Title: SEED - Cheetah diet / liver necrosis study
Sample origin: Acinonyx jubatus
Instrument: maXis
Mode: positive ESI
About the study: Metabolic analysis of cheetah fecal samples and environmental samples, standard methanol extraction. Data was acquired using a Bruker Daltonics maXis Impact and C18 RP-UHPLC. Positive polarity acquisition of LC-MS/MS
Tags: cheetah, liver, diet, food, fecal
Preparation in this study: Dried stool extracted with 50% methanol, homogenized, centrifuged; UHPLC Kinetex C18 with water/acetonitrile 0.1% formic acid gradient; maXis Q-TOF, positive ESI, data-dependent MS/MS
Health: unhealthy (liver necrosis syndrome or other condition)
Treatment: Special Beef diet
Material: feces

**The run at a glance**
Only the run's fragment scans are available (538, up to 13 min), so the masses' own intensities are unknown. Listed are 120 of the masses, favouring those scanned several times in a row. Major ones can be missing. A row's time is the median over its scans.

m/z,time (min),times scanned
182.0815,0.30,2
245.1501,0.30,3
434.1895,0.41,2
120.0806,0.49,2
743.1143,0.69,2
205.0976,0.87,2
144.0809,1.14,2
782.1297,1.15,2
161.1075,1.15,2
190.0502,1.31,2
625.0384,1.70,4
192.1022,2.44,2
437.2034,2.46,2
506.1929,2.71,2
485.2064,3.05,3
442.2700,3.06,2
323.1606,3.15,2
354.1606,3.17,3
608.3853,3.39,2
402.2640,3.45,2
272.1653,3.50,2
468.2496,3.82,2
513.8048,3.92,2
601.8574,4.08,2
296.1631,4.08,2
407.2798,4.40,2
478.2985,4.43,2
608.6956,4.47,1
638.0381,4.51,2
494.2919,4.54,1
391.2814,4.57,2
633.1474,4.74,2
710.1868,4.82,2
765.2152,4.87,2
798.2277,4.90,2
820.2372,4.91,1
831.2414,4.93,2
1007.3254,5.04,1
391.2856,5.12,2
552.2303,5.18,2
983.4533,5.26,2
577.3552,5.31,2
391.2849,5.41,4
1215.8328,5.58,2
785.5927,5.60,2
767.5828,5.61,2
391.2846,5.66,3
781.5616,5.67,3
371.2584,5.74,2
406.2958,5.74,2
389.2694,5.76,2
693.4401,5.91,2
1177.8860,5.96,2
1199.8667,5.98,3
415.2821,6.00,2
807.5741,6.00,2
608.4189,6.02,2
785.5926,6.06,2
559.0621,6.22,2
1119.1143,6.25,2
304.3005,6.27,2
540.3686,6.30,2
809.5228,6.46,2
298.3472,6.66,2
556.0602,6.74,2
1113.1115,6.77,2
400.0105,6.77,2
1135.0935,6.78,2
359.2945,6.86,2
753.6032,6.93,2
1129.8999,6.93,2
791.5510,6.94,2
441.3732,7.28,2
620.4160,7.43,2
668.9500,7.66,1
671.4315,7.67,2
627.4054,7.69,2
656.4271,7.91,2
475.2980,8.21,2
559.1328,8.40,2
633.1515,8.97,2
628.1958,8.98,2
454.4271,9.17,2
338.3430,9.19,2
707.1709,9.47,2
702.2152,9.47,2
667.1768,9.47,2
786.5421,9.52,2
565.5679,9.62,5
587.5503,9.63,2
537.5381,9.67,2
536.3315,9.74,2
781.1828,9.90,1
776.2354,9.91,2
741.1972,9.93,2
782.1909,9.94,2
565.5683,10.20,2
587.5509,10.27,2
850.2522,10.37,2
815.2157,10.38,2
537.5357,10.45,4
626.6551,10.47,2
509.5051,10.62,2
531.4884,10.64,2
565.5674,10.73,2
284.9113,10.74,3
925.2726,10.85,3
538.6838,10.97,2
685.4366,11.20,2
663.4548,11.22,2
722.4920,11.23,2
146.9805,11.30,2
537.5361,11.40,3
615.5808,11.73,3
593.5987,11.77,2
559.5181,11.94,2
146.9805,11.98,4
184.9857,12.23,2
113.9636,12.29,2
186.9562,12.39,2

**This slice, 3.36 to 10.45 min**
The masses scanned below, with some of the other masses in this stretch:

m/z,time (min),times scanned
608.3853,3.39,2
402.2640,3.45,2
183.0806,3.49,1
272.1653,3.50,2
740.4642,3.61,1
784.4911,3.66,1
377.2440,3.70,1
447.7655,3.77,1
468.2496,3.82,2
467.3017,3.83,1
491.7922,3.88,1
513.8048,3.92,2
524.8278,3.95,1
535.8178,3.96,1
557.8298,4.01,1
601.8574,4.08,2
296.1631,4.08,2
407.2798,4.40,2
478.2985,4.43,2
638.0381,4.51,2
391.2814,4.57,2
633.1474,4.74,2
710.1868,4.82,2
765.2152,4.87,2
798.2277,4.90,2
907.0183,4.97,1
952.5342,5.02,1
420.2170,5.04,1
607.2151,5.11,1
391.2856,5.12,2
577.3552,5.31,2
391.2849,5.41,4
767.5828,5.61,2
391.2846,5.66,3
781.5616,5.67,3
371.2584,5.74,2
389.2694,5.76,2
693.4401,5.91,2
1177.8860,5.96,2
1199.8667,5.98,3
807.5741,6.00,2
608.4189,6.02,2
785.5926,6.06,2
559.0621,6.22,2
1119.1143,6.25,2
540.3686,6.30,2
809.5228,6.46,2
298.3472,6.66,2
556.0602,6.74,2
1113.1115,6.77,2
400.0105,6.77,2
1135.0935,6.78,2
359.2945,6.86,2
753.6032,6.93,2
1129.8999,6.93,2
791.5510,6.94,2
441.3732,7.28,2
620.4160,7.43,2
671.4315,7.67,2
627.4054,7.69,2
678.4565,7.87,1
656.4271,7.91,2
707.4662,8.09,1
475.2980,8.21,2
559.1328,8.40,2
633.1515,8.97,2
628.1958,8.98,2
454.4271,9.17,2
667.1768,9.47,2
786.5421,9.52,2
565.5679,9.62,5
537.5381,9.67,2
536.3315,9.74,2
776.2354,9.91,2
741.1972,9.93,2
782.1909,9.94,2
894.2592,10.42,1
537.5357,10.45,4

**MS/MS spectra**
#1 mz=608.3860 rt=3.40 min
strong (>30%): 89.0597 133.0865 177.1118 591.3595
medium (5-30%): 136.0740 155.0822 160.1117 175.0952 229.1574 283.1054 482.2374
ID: [M+NH4]+ of C26H54O14, probably HO-PEG13-OH, OCCOCCOCCOCCOCCOCCOCCOCCOCCOCCOCCOCCOCCO. (p = 0.72). Class: Organooxygen compounds.
Peaks:
- 89.0597 = C4H9O2+ (*CCOCCO)
- 133.0865 = C6H13O3+ (*CCOCCOCCO)
- 160.1117 = C11H14N+
- 177.1118 = C8H17O4+ (*CCOCCOCCOCCO)
- 283.1054 = C13H17NO6+•
- 591.3595 = C26H55O14+ (loss of NH3)
Structure candidates for C26H54O14 [M+NH4]+, most likely first:
- HO-PEG13-OH, OCCOCCOCCOCCOCCOCCOCCOCCOCCOCCOCCOCCOCCO 0.72
- not listed 0.28

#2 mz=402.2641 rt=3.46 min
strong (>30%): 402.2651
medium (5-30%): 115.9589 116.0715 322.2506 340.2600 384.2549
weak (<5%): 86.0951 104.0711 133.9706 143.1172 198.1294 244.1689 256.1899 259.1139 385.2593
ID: Ion formula probably C24H36NO4+. A better scan would help confirm this. (p = 0.81).
Peaks:
- 104.0711 = C4H10NO2+
- 116.0715 = C5H10NO2+
- 244.1689 = C16H22NO+ (loss of C8H14O3)
- 256.1899 = C14H26NO3+ (loss of C10H10O)
- 322.2506 = C20H34O3+•
- 384.2549 = C24H34NO3+ (loss of H2O)
- 402.2651 = precursor
Structure candidates for C24H35NO4 [M+H]+, most likely first:
- Aspochalasin M, CC1=CC2C=C(C)C(C)C3C(CC(C)C)NC(=O)C23C(=O)CCC(O)C(=O)CC1 0.09
- Aspergillin PZ, CC1=CC2C3C(CC(=O)C24C(=O)NC(CC(C)C)C4C1C)C1OC3(C)CCC1O 0.06
- Aspochalasin D, CC1=CC2C=C(C)C(C)C3C(CC(C)C)N=C(O)C23C(=O)C=CC(O)C(O)CC1 0.04
- not listed 0.81

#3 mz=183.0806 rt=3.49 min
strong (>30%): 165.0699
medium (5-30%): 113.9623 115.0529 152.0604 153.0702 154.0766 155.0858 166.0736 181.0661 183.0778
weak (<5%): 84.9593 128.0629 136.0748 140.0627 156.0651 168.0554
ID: Ion formula probably C13H11O+. This spectrum alone may not be enough to confirm it. (p = 0.82).
Peaks:
- 153.0702 = C12H9+ (loss of CH2O)
- 155.0858 = C12H11+ (loss of CO)
- 165.0699 = C13H9+ (loss of H2O)

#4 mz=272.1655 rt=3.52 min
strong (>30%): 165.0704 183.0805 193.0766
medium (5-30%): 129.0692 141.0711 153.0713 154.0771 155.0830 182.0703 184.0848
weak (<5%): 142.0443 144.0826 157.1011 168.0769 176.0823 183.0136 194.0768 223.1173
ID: The ion is C17H22NO2+. Some main peaks are unassigned, so the spectrum may be mixed.

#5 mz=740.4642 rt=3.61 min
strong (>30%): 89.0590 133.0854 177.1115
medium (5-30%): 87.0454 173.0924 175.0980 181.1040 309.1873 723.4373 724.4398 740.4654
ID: Tentatively HO-PEG16-OH, OCCOCCOCCOCCOCCOCCOCCOCCOCCOCCOCCOCCOCCOCCOCCOCCO (C32H66O17, [M+NH4]+). (p = 0.67). Class: Organooxygen compounds.
Peaks:
- 89.0590 = C4H9O2+
- 133.0854 = C6H13O3+
- 177.1115 = C8H17O4+
- 723.4373 = C32H67O17+ (loss of NH3)
- 740.4654 = precursor
Structure candidates for C32H66O17 [M+NH4]+, most likely first:
- HO-PEG16-OH, OCCOCCOCCOCCOCCOCCOCCOCCOCCOCCOCCOCCOCCOCCOCCOCCO 0.67
- not listed 0.33

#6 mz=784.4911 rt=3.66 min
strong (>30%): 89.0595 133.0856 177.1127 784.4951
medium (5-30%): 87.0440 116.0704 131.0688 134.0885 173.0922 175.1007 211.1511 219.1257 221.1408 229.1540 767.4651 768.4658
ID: [M+NH4]+ of C34H70O18, probably HO-PEG17-OH, OCCOCCOCCOCCOCCOCCOCCOCCOCCOCCOCCOCCOCCOCCOCCOCCOCCO. (p = 0.80). Class: Organooxygen compounds.
Peaks:
- 87.0440 = C4H7O2+
- 89.0595 = C4H9O2+ (*CCOCCO)
- 133.0856 = C6H13O3+ (*CCOCCOCCO)
- 177.1127 = C8H17O4+ (*CCOCCOCCOCCO)
- 221.1408 = C13H19NO2+•
- 767.4651 = C34H71O18+ (loss of NH3)
- 784.4951 = precursor
Structure candidates for C34H70O18 [M+NH4]+, most likely first:
- HO-PEG17-OH, OCCOCCOCCOCCOCCOCCOCCOCCOCCOCCOCCOCCOCCOCCOCCOCCOCCO 0.80
- not listed 0.20

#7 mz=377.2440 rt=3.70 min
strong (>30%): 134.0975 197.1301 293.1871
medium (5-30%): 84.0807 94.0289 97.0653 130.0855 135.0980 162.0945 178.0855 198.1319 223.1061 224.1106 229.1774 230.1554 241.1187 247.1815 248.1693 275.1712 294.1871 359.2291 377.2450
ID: Low-mass fragments fit 97.0653 C6H9O+, 94.0289 C5H4NO+, 84.0807 C5H10N+.

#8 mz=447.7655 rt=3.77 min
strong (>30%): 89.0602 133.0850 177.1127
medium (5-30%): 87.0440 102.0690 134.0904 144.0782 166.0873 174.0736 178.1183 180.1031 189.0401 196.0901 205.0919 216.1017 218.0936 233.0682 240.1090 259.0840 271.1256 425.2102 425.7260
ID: Low-mass fragments fit 89.0602 C4H9O2+, 87.0440 C4H7O2+. Possible markers: 89.0602 (polyethylene glycol unit).

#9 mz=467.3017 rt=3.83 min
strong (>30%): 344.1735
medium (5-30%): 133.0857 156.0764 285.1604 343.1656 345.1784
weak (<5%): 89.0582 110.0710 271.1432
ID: Low-mass fragments fit 156.0764 C6H10N3O2+, 133.0857 C6H13O3+.

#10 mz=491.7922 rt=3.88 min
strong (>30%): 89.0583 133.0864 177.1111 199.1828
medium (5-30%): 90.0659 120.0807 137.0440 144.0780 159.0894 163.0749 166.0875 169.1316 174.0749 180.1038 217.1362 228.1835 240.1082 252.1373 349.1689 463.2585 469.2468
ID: Low-mass fragments fit 133.0864 C6H13O3+, 120.0807 C8H10N+. Possible markers: 133.0864 (polyethylene glycol unit), 120.0807 (phenylalanine immonium).

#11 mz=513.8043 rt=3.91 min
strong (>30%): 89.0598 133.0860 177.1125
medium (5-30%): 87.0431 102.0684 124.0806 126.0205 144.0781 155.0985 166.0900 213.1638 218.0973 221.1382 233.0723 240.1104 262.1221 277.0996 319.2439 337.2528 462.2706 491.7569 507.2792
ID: Low-mass fragments fit 133.0860 C6H13O3+, 89.0598 C4H9O2+. Possible markers: 133.0860 (polyethylene glycol unit), 89.0598 (polyethylene glycol unit).

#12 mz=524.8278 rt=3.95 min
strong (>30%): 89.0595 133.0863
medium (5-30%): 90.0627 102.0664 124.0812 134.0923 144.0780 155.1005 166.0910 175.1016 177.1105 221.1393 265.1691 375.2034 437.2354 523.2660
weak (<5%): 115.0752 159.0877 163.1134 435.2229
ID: Low-mass fragments fit 133.0863 C6H13O3+, 89.0595 C4H9O2+. Possible markers: 133.0863 (polyethylene glycol unit), 89.0595 (polyethylene glycol unit).

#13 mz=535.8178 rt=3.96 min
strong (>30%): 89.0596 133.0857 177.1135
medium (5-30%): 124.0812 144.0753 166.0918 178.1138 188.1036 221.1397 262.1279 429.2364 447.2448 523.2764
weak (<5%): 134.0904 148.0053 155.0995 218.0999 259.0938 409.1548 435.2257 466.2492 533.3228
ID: Low-mass fragments fit 133.0857 C6H13O3+, 89.0596 C4H9O2+. Possible markers: 133.0857 (polyethylene glycol unit), 89.0596 (polyethylene glycol unit).

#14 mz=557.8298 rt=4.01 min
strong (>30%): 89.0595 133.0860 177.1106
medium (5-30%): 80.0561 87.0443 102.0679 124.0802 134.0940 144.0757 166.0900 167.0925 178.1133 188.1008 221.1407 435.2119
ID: Low-mass fragments fit 133.0860 C6H13O3+, 89.0595 C4H9O2+, 87.0443 C4H7O2+. Possible markers: 133.0860 (polyethylene glycol unit), 89.0595 (polyethylene glycol unit).

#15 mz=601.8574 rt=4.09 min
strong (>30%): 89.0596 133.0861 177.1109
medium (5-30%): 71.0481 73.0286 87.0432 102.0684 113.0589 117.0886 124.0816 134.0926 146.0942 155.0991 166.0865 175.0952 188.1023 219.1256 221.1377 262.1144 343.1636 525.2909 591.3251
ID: Low-mass fragments fit 133.0861 C6H13O3+, 89.0596 C4H9O2+, 73.0286 C3H5O2+. Possible markers: 133.0861 (polyethylene glycol unit), 89.0596 (polyethylene glycol unit).

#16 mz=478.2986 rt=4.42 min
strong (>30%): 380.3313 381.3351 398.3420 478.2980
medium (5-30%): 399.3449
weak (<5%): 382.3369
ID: Ion formula probably C27H44NO4S+. (p = 0.63). Class: Steroids and steroid derivatives.
Peaks:
- 380.3313 = C27H42N+ (loss of H2O4S)
- 398.3420 = C27H44NO+ (loss of SO3)
- 478.2980 = precursor

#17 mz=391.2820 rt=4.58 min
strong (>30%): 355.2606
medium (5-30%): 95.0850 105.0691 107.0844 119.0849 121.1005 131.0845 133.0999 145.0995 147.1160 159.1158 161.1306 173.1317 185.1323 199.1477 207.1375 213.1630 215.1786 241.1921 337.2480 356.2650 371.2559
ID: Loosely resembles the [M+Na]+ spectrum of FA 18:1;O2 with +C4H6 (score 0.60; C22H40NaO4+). Tentative formulas, best first: C19H39N2O6+, score 0.10. Mass differences fit 2 H2O to 355.2606. Low-mass fragments fit 173.1317 C13H17+, 121.1005 C9H13+, 119.0849 C9H11+, 95.0850 C7H11+.

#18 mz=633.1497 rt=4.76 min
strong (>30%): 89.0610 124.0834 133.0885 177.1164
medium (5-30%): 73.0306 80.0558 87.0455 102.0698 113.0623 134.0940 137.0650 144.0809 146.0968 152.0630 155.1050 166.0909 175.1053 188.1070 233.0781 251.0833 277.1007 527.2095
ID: Low-mass fragments fit 146.0968 C10H12N+, 144.0809 C10H10N+.

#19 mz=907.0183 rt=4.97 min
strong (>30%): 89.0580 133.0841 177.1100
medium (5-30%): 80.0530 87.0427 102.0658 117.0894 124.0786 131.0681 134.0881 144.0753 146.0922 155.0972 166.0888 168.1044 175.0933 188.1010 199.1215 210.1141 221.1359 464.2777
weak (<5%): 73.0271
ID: Low-mass fragments fit 146.0922 C5H12N3O2+, 102.0658 C3H8N3O+.

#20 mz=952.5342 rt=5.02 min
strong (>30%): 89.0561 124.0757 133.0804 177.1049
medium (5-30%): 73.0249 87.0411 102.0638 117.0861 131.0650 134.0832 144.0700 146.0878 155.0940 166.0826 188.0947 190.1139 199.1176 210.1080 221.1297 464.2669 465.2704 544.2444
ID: Low-mass fragments fit 124.0757 C7H10NO+.

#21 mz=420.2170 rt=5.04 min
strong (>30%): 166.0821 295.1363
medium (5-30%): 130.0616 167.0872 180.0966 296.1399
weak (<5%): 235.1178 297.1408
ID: Tentative formulas, best first: C18H34N3O6S+, score 0.09.

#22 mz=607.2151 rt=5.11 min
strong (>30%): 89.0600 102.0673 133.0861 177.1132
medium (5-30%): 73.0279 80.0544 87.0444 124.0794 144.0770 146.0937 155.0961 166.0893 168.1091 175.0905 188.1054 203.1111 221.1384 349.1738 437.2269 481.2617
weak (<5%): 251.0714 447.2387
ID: Low-mass fragments fit 144.0770 C5H10N3O2+, 133.0861 C6H13O3+, 89.0600 C4H9O2+, 87.0444 C4H7O2+, 73.0279 C3H5O2+. Possible markers: 133.0861 (polyethylene glycol unit), 89.0600 (polyethylene glycol unit).

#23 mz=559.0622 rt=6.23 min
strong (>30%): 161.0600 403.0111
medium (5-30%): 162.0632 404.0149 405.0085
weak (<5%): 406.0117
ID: C22H19Cl2F6N2O4+; most likely C22H18Cl2F6N2O4 as [M+H]+. No structure assigned. (p = 0.70) Class: Benzene and substituted derivatives.

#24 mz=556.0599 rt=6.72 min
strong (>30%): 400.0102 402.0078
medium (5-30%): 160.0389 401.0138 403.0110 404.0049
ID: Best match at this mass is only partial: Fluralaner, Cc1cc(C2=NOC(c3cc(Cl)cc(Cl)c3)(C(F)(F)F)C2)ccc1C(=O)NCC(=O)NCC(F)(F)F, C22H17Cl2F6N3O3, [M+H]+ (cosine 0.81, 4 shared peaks).

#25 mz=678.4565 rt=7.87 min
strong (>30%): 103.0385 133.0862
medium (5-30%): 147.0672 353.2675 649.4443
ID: Low-mass fragments fit 133.0862 C6H13O3+, 103.0385 C4H7O3+. Possible markers: 133.0862 (polyethylene glycol unit).

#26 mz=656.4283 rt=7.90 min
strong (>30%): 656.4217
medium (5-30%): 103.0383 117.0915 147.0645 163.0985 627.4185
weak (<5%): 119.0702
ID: Low-mass fragments fit 119.0702 C5H11O3+, 117.0915 C6H13O2+, 103.0383 C4H7O3+.

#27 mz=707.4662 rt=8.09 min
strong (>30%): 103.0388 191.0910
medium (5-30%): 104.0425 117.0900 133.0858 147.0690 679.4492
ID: Low-mass fragments fit 133.0858 C6H13O3+, 103.0388 C4H7O3+. Possible markers: 133.0858 (polyethylene glycol unit).

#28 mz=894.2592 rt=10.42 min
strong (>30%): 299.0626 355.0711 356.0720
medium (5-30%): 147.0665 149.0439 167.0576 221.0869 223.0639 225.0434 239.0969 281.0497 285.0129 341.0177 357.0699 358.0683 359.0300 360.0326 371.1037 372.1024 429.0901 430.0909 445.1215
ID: Reads as siloxane background ion. (p = 0.95)

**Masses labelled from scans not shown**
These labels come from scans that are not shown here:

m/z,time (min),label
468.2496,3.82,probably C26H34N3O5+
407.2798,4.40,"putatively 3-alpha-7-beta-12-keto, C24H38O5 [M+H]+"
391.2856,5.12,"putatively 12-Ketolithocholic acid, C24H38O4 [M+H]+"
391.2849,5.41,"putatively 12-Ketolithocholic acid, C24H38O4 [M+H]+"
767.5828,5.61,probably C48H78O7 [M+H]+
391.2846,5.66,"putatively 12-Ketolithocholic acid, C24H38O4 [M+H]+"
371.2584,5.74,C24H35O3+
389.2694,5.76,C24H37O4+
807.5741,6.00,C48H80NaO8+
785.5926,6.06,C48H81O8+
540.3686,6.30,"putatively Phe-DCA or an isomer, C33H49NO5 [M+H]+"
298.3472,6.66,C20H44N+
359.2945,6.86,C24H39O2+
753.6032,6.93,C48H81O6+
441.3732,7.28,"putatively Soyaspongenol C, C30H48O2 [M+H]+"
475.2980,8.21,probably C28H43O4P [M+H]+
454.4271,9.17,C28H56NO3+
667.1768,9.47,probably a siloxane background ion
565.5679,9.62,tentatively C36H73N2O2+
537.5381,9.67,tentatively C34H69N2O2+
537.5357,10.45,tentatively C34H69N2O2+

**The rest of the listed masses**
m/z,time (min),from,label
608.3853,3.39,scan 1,"likely HO-PEG13-OH, C26H54O14 [M+NH4]+, usually a lab contaminant"
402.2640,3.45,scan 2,tentatively C24H36NO4+
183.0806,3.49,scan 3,tentatively C13H11O+
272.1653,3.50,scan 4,probably C17H22NO2+ (the spectrum may be mixed)
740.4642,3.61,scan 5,"tentatively HO-PEG16-OH, C32H66O17 [M+NH4]+, usually a lab contaminant"
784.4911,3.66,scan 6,"likely HO-PEG17-OH, C34H70O18 [M+NH4]+, usually a lab contaminant"
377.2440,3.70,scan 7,unassigned
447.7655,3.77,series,"likely a PEG-type polymer or detergent, in a series 44.026 Da apart in neutral mass"
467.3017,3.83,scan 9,unassigned
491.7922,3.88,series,"likely a PEG-type polymer or detergent, in a series 44.026 Da apart in neutral mass"
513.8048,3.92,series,"likely a PEG-type polymer or detergent, in a series 44.026 Da apart in neutral mass"
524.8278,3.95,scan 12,unassigned
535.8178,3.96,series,"likely a PEG-type polymer or detergent, in a series 44.026 Da apart in neutral mass"
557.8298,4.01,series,"likely a PEG-type polymer or detergent, in a series 44.026 Da apart in neutral mass"
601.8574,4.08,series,"likely a PEG-type polymer or detergent, in a series 44.026 Da apart in neutral mass"
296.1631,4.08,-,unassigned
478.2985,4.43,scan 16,tentatively C27H44NO4S+
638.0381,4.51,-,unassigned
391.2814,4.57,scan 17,unassigned
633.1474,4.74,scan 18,unassigned
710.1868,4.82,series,"likely a PEG-type polymer or detergent, in a series 44.026 Da apart in neutral mass"
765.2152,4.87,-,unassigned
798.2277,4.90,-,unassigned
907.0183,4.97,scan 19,unassigned
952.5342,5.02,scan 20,unassigned
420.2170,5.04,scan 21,unassigned
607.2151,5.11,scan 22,unassigned
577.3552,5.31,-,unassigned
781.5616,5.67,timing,probably [2M+H]+ of the molecule that gives 391.2846 (putatively 12-Ketolithocholic acid)
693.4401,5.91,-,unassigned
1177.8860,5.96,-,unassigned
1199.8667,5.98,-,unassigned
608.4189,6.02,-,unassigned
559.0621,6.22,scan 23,probably C22H18Cl2F6N2O4 [M+H]+
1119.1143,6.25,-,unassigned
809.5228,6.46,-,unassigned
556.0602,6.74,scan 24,unassigned
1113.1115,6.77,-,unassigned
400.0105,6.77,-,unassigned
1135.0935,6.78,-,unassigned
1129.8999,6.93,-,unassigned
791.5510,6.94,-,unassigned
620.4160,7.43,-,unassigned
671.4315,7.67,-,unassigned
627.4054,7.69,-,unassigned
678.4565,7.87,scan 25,unassigned
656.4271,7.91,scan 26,unassigned
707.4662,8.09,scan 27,unassigned
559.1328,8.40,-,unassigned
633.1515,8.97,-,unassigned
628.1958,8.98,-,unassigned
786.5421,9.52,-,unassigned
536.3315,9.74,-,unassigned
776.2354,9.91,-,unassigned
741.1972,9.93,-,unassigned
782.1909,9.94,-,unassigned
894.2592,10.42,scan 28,probably a siloxane background ion

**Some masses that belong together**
- At 5.66 min, 2 masses probably come from one molecule, putatively 12-Ketolithocholic acid (C24H38O4): 391.2846 [M+H]+ and 781.5616 [2M+H]+.